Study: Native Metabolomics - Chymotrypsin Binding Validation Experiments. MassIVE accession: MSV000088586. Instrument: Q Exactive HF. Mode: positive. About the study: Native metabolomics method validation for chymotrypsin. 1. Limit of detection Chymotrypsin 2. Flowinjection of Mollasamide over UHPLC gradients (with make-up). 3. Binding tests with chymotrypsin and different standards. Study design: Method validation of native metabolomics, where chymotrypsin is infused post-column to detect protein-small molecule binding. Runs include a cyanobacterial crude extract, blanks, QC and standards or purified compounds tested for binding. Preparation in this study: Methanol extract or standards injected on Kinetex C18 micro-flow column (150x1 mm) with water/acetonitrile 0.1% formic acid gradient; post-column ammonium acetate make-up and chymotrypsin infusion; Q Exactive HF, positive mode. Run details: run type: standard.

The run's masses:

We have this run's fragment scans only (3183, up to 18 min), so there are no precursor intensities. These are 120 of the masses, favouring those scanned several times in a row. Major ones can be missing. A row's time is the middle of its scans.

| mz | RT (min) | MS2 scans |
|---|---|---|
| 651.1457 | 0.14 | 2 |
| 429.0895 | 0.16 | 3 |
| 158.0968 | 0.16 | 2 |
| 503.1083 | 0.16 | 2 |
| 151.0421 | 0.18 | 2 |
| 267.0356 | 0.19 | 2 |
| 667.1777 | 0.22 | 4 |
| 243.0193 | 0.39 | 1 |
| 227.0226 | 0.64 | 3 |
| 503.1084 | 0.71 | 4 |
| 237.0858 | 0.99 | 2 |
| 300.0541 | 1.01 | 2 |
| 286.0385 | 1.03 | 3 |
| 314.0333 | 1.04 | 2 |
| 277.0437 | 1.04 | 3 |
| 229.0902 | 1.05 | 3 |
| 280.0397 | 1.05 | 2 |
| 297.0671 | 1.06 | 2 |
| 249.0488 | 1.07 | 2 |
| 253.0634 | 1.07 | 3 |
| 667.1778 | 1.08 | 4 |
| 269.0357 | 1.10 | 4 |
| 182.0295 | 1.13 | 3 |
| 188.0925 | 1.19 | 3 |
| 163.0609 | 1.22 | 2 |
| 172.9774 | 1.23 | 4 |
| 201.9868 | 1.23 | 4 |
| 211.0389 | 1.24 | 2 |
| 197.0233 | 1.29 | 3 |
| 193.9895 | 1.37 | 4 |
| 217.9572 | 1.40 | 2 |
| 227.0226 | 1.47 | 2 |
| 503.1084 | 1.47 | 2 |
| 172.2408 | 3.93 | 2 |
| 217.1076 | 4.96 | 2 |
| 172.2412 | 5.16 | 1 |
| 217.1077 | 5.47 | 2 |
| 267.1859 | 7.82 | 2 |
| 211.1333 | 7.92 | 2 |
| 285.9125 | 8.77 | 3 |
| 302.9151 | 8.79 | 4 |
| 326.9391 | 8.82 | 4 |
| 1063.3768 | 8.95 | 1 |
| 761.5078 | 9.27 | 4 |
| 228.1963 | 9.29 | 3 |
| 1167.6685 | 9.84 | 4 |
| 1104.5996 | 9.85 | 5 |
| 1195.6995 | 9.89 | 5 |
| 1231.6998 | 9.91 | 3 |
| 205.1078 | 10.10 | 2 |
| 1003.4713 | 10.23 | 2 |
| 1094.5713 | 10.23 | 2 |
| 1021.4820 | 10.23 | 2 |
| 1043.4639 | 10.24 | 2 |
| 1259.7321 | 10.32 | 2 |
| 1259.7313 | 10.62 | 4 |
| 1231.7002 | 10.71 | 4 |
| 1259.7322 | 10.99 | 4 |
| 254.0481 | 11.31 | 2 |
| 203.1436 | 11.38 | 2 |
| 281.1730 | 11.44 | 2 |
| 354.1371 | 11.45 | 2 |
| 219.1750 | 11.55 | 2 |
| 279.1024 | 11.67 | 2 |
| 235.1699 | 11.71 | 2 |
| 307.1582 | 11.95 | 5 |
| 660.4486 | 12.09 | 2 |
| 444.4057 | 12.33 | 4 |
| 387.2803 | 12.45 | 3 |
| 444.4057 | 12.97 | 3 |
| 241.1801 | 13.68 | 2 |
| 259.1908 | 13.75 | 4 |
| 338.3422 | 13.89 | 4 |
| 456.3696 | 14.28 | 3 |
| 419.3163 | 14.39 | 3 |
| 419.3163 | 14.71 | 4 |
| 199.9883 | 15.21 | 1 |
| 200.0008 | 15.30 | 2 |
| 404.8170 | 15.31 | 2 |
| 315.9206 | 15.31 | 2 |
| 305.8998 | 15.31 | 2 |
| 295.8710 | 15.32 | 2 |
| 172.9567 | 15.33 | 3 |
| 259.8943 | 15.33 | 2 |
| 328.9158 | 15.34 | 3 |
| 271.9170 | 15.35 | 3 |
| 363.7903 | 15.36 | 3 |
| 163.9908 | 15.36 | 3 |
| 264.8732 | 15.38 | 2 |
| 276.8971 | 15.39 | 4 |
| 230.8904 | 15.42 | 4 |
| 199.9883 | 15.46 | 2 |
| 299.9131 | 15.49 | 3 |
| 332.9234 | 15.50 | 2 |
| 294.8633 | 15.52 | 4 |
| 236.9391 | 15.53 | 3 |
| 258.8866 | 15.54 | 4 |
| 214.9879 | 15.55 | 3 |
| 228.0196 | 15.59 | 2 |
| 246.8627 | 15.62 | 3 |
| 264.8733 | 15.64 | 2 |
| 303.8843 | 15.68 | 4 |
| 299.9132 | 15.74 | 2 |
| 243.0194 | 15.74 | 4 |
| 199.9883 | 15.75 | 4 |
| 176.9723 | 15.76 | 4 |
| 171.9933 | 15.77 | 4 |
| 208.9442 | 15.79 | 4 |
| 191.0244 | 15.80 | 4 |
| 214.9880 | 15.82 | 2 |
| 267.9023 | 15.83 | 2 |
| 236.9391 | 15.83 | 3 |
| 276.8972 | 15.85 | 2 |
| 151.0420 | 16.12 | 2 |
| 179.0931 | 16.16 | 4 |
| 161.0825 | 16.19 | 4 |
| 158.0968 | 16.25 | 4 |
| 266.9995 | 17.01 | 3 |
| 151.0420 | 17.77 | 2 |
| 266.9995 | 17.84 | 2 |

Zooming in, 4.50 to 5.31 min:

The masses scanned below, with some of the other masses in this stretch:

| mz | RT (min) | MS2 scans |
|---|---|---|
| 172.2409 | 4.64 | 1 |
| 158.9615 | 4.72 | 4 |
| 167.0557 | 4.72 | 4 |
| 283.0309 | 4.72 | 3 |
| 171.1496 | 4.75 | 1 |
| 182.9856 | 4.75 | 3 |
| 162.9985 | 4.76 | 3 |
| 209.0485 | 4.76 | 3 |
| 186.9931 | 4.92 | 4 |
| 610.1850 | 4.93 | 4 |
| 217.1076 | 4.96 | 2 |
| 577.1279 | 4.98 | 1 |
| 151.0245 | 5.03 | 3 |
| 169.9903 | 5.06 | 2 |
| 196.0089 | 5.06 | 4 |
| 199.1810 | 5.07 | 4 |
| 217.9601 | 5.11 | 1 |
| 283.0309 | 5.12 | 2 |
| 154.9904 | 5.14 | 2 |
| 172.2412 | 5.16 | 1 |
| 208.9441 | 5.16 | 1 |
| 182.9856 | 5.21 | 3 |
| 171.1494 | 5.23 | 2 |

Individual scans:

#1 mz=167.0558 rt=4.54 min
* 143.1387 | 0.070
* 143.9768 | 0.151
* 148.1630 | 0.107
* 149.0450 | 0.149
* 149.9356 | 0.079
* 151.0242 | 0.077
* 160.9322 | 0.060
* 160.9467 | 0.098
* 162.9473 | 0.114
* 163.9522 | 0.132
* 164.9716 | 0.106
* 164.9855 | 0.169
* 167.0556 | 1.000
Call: Ion formula probably C5H11O6+.

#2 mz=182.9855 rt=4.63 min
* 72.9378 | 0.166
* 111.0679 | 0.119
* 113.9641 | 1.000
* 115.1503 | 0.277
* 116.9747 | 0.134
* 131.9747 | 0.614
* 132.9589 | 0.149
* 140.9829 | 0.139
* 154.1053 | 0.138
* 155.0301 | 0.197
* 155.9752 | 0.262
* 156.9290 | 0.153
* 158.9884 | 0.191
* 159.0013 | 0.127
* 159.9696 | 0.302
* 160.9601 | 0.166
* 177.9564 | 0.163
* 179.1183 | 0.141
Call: Likely inorganic or metal-containing ion. This scan alone may not settle the call. Estimated probability 0.78.

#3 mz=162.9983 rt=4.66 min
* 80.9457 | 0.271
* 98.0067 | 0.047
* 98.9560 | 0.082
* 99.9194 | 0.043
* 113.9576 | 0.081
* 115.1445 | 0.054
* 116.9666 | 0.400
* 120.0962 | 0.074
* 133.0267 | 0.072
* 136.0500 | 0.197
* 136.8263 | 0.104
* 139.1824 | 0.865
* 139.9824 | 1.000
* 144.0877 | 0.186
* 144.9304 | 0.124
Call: Likely inorganic or metal-containing ion. Estimated probability 0.80.

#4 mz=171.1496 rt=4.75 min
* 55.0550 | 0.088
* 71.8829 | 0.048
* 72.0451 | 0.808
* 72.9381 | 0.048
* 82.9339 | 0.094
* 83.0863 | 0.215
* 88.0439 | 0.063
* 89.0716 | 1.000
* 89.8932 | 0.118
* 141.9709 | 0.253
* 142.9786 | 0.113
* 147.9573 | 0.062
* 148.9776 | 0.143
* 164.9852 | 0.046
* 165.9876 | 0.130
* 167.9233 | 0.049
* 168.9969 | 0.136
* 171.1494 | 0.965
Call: Ion C9H19N2O+, likely [M+H]+ of C9H18N2O; structure open. This scan alone may not settle the call. Estimated probability 0.85.
Peaks:
  55.0550 C4H7+
  72.0451 C3H6NO+ loss of C6H13N
  83.0863 C6H11+ loss of C3H8N2O
  89.0716 C3H9N2O+ loss of C6H10
  171.1494 C9H19N2O+ precursor
Structure candidates for C9H18N2O [M+H]+, most likely first:
  3-Cyclohexyl-1,1-dimethylurea, CN(C)C(=O)NC1CCCCC1: 0.26
  something else: 0.74

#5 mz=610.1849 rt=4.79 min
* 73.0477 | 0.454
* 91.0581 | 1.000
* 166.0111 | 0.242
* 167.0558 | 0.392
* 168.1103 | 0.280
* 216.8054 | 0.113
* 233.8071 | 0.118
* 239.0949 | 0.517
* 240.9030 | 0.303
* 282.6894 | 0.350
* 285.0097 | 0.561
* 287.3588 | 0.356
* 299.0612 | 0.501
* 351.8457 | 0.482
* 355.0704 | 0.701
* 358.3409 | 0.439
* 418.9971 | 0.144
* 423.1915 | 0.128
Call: Likely siloxane background ion. This scan alone may not settle the call. Estimated probability 0.93.

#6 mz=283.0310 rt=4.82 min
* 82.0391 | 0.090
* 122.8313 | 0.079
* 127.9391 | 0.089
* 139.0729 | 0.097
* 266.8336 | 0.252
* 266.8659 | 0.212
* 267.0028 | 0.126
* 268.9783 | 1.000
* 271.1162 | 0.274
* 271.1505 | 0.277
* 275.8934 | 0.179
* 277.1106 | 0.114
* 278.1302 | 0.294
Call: Likely inorganic or metal-containing ion. Estimated probability 0.80.

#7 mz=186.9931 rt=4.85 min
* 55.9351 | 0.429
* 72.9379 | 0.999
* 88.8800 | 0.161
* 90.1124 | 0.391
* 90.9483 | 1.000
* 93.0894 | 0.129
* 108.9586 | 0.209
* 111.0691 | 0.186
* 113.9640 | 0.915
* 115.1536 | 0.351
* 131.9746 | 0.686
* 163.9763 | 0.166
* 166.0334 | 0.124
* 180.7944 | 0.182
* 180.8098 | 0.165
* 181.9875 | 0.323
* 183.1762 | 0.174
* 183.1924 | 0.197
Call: Likely inorganic or metal-containing ion. Estimated probability 0.80.

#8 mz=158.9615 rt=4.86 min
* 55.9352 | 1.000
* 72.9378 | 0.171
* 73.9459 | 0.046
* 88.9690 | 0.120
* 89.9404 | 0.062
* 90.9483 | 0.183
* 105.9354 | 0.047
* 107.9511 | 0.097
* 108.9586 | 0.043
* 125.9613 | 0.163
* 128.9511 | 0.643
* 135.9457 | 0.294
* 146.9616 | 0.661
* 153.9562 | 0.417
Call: Likely salt cluster ion. Estimated probability 0.80.

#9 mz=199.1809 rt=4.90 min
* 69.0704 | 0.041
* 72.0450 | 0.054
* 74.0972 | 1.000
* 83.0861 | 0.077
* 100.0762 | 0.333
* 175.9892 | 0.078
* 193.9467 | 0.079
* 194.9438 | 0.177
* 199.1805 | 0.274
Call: Ion C11H23N2O+, likely [M+H]+ of C11H22N2O; structure open. Estimated probability 0.94. Class: Organic carbonic acids and derivatives.
Peaks:
  69.0704 C5H9+
  72.0450 C3H6NO+
  74.0972 C4H12N+
  83.0861 C6H11+
  100.0762 C5H10NO+ loss of C6H13N
  199.1805 C11H23N2O+ precursor
Structure candidates for C11H22N2O [M+H]+, most likely first:
  3-cyclohexyl-1,1-diethylurea, CCN(CC)C(=O)NC1CCCCC1: 0.20
  something else: 0.80

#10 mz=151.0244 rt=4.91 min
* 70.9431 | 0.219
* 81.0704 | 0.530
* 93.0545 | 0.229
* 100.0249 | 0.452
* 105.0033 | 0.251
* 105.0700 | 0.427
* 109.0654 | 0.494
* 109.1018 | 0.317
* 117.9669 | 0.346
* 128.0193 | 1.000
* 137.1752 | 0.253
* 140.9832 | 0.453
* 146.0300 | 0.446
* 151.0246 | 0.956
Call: Not annotated.

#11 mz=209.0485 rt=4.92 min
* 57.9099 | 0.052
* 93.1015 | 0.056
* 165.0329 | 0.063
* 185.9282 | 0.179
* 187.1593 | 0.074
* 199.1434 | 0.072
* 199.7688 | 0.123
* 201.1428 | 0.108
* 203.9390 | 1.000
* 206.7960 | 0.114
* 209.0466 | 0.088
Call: Likely inorganic or metal-containing ion. This scan alone may not settle the call. Estimated probability 0.78.

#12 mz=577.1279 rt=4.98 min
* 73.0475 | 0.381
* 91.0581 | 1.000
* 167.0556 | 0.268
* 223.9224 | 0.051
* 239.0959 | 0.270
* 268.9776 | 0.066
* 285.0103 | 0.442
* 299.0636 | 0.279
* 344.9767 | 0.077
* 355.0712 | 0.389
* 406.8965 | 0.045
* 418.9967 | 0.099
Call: Likely siloxane background ion. Estimated probability 0.95.

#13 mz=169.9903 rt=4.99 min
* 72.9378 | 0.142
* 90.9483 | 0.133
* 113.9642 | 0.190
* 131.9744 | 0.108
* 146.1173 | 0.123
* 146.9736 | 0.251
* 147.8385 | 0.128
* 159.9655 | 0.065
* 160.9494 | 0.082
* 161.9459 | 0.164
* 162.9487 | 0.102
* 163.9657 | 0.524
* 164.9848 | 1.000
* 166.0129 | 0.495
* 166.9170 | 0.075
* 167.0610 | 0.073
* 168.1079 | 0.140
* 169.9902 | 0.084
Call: Likely inorganic or metal-containing ion. Estimated probability 0.80.

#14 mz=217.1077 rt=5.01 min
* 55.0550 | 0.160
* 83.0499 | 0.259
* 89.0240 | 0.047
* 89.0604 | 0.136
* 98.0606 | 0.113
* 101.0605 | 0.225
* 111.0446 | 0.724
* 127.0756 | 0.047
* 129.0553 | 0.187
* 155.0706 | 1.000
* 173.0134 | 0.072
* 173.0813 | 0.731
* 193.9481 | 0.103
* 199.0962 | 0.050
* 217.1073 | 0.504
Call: Tentatively Lactone G (AA-DEG), O=C1CCCCC(=O)OCCOCCO1 or a related isomer (C10H16O5, [M+H]+). Estimated probability 0.61.
Peaks:
  55.0550 C4H7+
  83.0499 C5H7O+
  89.0240 C3H5O3+
  89.0604 C4H9O2+
  101.0605 C5H9O2+
  111.0446 C6H7O2+
  127.0756 C7H11O2+ loss of C3H6O3
  129.0553 C6H9O3+ loss of C4H8O2
  155.0706 C8H11O3+ loss of C2H6O2
  173.0813 C8H13O4+ loss of C2H4O
  199.0962 C10H15O4+ loss of H2O
  217.1073 C10H17O5+ precursor
Structure candidates for C10H16O5 [M+H]+, most likely first:
  Lactone G (AA-DEG), O=C1CCCCC(=O)OCCOCCO1: 0.46
  something else: 0.54

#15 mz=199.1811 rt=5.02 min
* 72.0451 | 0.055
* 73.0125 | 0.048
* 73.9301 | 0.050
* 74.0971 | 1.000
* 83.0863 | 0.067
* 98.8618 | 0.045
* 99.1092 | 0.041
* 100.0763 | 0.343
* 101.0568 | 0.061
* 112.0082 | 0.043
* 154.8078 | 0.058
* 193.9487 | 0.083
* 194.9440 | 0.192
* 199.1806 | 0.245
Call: Ion formula probably C11H23N2O+. The call may need more than this one scan. Estimated probability 0.84.
Peaks:
  72.0451 C3H6NO+
  74.0971 C4H12N+
  83.0863 C6H11+
  100.0763 C5H10NO+ loss of C6H13N
  199.1806 C11H23N2O+ precursor
Structure candidates for C11H22N2O [M+H]+, most likely first:
  3-cyclohexyl-1,1-diethylurea, CCN(CC)C(=O)NC1CCCCC1: 0.14
  something else: 0.86

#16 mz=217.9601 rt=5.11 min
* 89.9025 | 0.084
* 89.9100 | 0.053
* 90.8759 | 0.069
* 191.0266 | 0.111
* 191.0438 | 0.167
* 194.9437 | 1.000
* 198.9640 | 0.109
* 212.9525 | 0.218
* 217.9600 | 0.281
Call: Likely inorganic or metal-containing ion. Estimated probability 0.65.

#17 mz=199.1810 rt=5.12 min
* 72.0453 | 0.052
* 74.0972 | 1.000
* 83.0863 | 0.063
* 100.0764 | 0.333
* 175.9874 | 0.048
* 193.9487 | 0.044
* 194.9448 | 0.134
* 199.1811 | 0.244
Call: Ion C11H23N2O+, likely [M+H]+ of C11H22N2O; structure open. Estimated probability 0.95. Class: Organic carbonic acids and derivatives.
Peaks:
  72.0453 C3H6NO+
  74.0972 C4H12N+
  83.0863 C6H11+
  100.0764 C5H10NO+ loss of C6H13N
  199.1811 C11H23N2O+ precursor
Structure candidates for C11H22N2O [M+H]+, most likely first:
  3-cyclohexyl-1,1-diethylurea, CCN(CC)C(=O)NC1CCCCC1: 0.20
  something else: 0.80

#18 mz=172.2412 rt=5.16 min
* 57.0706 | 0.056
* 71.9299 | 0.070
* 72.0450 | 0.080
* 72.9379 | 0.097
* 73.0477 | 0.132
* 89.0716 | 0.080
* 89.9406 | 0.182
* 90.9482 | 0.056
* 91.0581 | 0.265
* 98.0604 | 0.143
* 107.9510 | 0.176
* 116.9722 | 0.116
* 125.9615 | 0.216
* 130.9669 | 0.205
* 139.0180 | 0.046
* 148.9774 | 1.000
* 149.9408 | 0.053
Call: No annotation.

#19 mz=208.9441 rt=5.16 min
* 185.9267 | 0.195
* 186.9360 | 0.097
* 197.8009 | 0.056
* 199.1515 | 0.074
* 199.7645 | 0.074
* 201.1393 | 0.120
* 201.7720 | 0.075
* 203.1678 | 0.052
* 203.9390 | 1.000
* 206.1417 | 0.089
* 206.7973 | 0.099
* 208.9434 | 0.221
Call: Likely inorganic or metal-containing ion. Estimated probability 0.80.

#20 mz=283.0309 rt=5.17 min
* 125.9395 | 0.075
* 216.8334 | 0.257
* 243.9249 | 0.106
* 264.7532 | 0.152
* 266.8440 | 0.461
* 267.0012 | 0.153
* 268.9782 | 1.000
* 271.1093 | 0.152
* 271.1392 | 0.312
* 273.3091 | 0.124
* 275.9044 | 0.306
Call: Likely inorganic or metal-containing ion. Estimated probability 0.80.

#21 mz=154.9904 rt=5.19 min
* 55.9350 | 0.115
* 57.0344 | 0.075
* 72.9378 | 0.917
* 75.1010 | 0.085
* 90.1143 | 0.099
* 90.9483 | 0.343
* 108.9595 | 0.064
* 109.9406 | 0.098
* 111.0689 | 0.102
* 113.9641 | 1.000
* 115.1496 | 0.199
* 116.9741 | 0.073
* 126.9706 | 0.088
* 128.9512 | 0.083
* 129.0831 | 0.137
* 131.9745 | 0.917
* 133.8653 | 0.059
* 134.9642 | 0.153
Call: Likely inorganic or metal-containing ion. Estimated probability 0.80.

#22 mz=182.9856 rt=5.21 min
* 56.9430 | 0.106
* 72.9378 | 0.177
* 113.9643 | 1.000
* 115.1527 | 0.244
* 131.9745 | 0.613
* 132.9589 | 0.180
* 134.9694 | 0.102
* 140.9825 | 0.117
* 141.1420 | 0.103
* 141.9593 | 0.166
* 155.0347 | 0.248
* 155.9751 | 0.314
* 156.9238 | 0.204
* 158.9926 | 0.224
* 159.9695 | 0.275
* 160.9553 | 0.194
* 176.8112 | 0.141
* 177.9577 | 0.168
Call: Likely inorganic or metal-containing ion. Estimated probability 0.80.

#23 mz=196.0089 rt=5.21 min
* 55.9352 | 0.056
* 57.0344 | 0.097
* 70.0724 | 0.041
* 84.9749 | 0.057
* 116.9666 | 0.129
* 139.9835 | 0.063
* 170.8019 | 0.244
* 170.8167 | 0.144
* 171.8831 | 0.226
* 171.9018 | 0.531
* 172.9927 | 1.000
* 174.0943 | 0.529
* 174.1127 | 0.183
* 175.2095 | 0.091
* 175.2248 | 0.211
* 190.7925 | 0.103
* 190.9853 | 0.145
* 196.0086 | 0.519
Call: Likely inorganic or metal-containing ion. This scan alone may not settle the call. Estimated probability 0.78.

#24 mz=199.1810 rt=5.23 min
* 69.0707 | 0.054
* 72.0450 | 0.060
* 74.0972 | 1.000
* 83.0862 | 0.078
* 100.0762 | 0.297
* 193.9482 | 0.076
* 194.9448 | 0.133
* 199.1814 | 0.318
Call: Ion C11H23N2O+, likely [M+H]+ of C11H22N2O; structure open. Estimated probability 0.94. Class: Organic carbonic acids and derivatives.
Peaks:
  69.0707 C5H9+
  72.0450 C3H6NO+
  74.0972 C4H12N+
  83.0862 C6H11+
  100.0762 C5H10NO+ loss of C6H13N
  199.1814 C11H23N2O+ precursor
Structure candidates for C11H22N2O [M+H]+, most likely first:
  3-cyclohexyl-1,1-diethylurea, CCN(CC)C(=O)NC1CCCCC1: 0.20
  something else: 0.80

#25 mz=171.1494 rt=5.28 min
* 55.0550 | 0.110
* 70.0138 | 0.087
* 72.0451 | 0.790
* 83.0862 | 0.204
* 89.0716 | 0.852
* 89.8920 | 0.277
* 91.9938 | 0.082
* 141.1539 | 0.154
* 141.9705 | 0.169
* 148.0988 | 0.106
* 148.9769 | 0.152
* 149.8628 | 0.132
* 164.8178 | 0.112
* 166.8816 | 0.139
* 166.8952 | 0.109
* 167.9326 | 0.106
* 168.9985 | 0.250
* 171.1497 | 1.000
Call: Ion C9H19N2O+, likely [M+H]+ of C9H18N2O; structure open. Estimated probability 0.97.
Peaks:
  55.0550 C4H7+
  72.0451 C3H6NO+ loss of C6H13N
  83.0862 C6H11+ loss of C3H8N2O
  89.0716 C3H9N2O+ loss of C6H10
  171.1497 C9H19N2O+ precursor

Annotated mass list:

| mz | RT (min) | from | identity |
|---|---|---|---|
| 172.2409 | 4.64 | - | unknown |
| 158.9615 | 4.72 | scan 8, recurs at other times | probably a salt cluster ion (perhaps background, or a peak's tail) |
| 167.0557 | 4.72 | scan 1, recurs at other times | tentatively C5H11O6+ (perhaps background, or a peak's tail) |
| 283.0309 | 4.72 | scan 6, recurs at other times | probably an inorganic or metal-containing ion (perhaps background, or a peak's tail) |
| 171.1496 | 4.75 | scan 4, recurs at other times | probably C9H18N2O [M+H]+ (perhaps background, or a peak's tail) |
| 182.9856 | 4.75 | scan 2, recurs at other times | probably an inorganic or metal-containing ion (perhaps background, or a peak's tail) |
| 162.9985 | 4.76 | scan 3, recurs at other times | probably an inorganic or metal-containing ion (perhaps background, or a peak's tail) |
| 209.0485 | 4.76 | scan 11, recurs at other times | probably an inorganic or metal-containing ion (perhaps background, or a peak's tail) |
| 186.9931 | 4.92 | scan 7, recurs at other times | probably an inorganic or metal-containing ion (perhaps background, or a peak's tail) |
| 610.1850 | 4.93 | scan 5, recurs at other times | probably a siloxane background ion (perhaps background, or a peak's tail) |
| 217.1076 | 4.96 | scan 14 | tentatively Lactone G (AA-DEG) or an isomer, C10H16O5 [M+H]+, usually a lab contaminant |
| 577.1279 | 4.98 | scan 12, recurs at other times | probably a siloxane background ion (perhaps background, or a peak's tail) |
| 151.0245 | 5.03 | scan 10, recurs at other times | unknown (perhaps background, or a peak's tail) |
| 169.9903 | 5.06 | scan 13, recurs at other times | probably an inorganic or metal-containing ion (perhaps background, or a peak's tail) |
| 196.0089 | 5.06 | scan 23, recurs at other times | probably an inorganic or metal-containing ion (perhaps background, or a peak's tail) |
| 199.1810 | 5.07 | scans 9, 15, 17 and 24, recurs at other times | probably C11H22N2O [M+H]+ (perhaps background, or a peak's tail) |
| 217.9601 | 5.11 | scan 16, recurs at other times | probably an inorganic or metal-containing ion (perhaps background, or a peak's tail) |
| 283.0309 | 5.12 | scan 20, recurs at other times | probably an inorganic or metal-containing ion (perhaps background, or a peak's tail) |
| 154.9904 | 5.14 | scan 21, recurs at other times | probably an inorganic or metal-containing ion (perhaps background, or a peak's tail) |
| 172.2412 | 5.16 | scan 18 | unknown |
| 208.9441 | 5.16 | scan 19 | probably an inorganic or metal-containing ion |
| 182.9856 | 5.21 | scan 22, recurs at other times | probably an inorganic or metal-containing ion (perhaps background, or a peak's tail) |
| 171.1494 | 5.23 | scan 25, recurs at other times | probably C9H18N2O [M+H]+ (perhaps background, or a peak's tail) |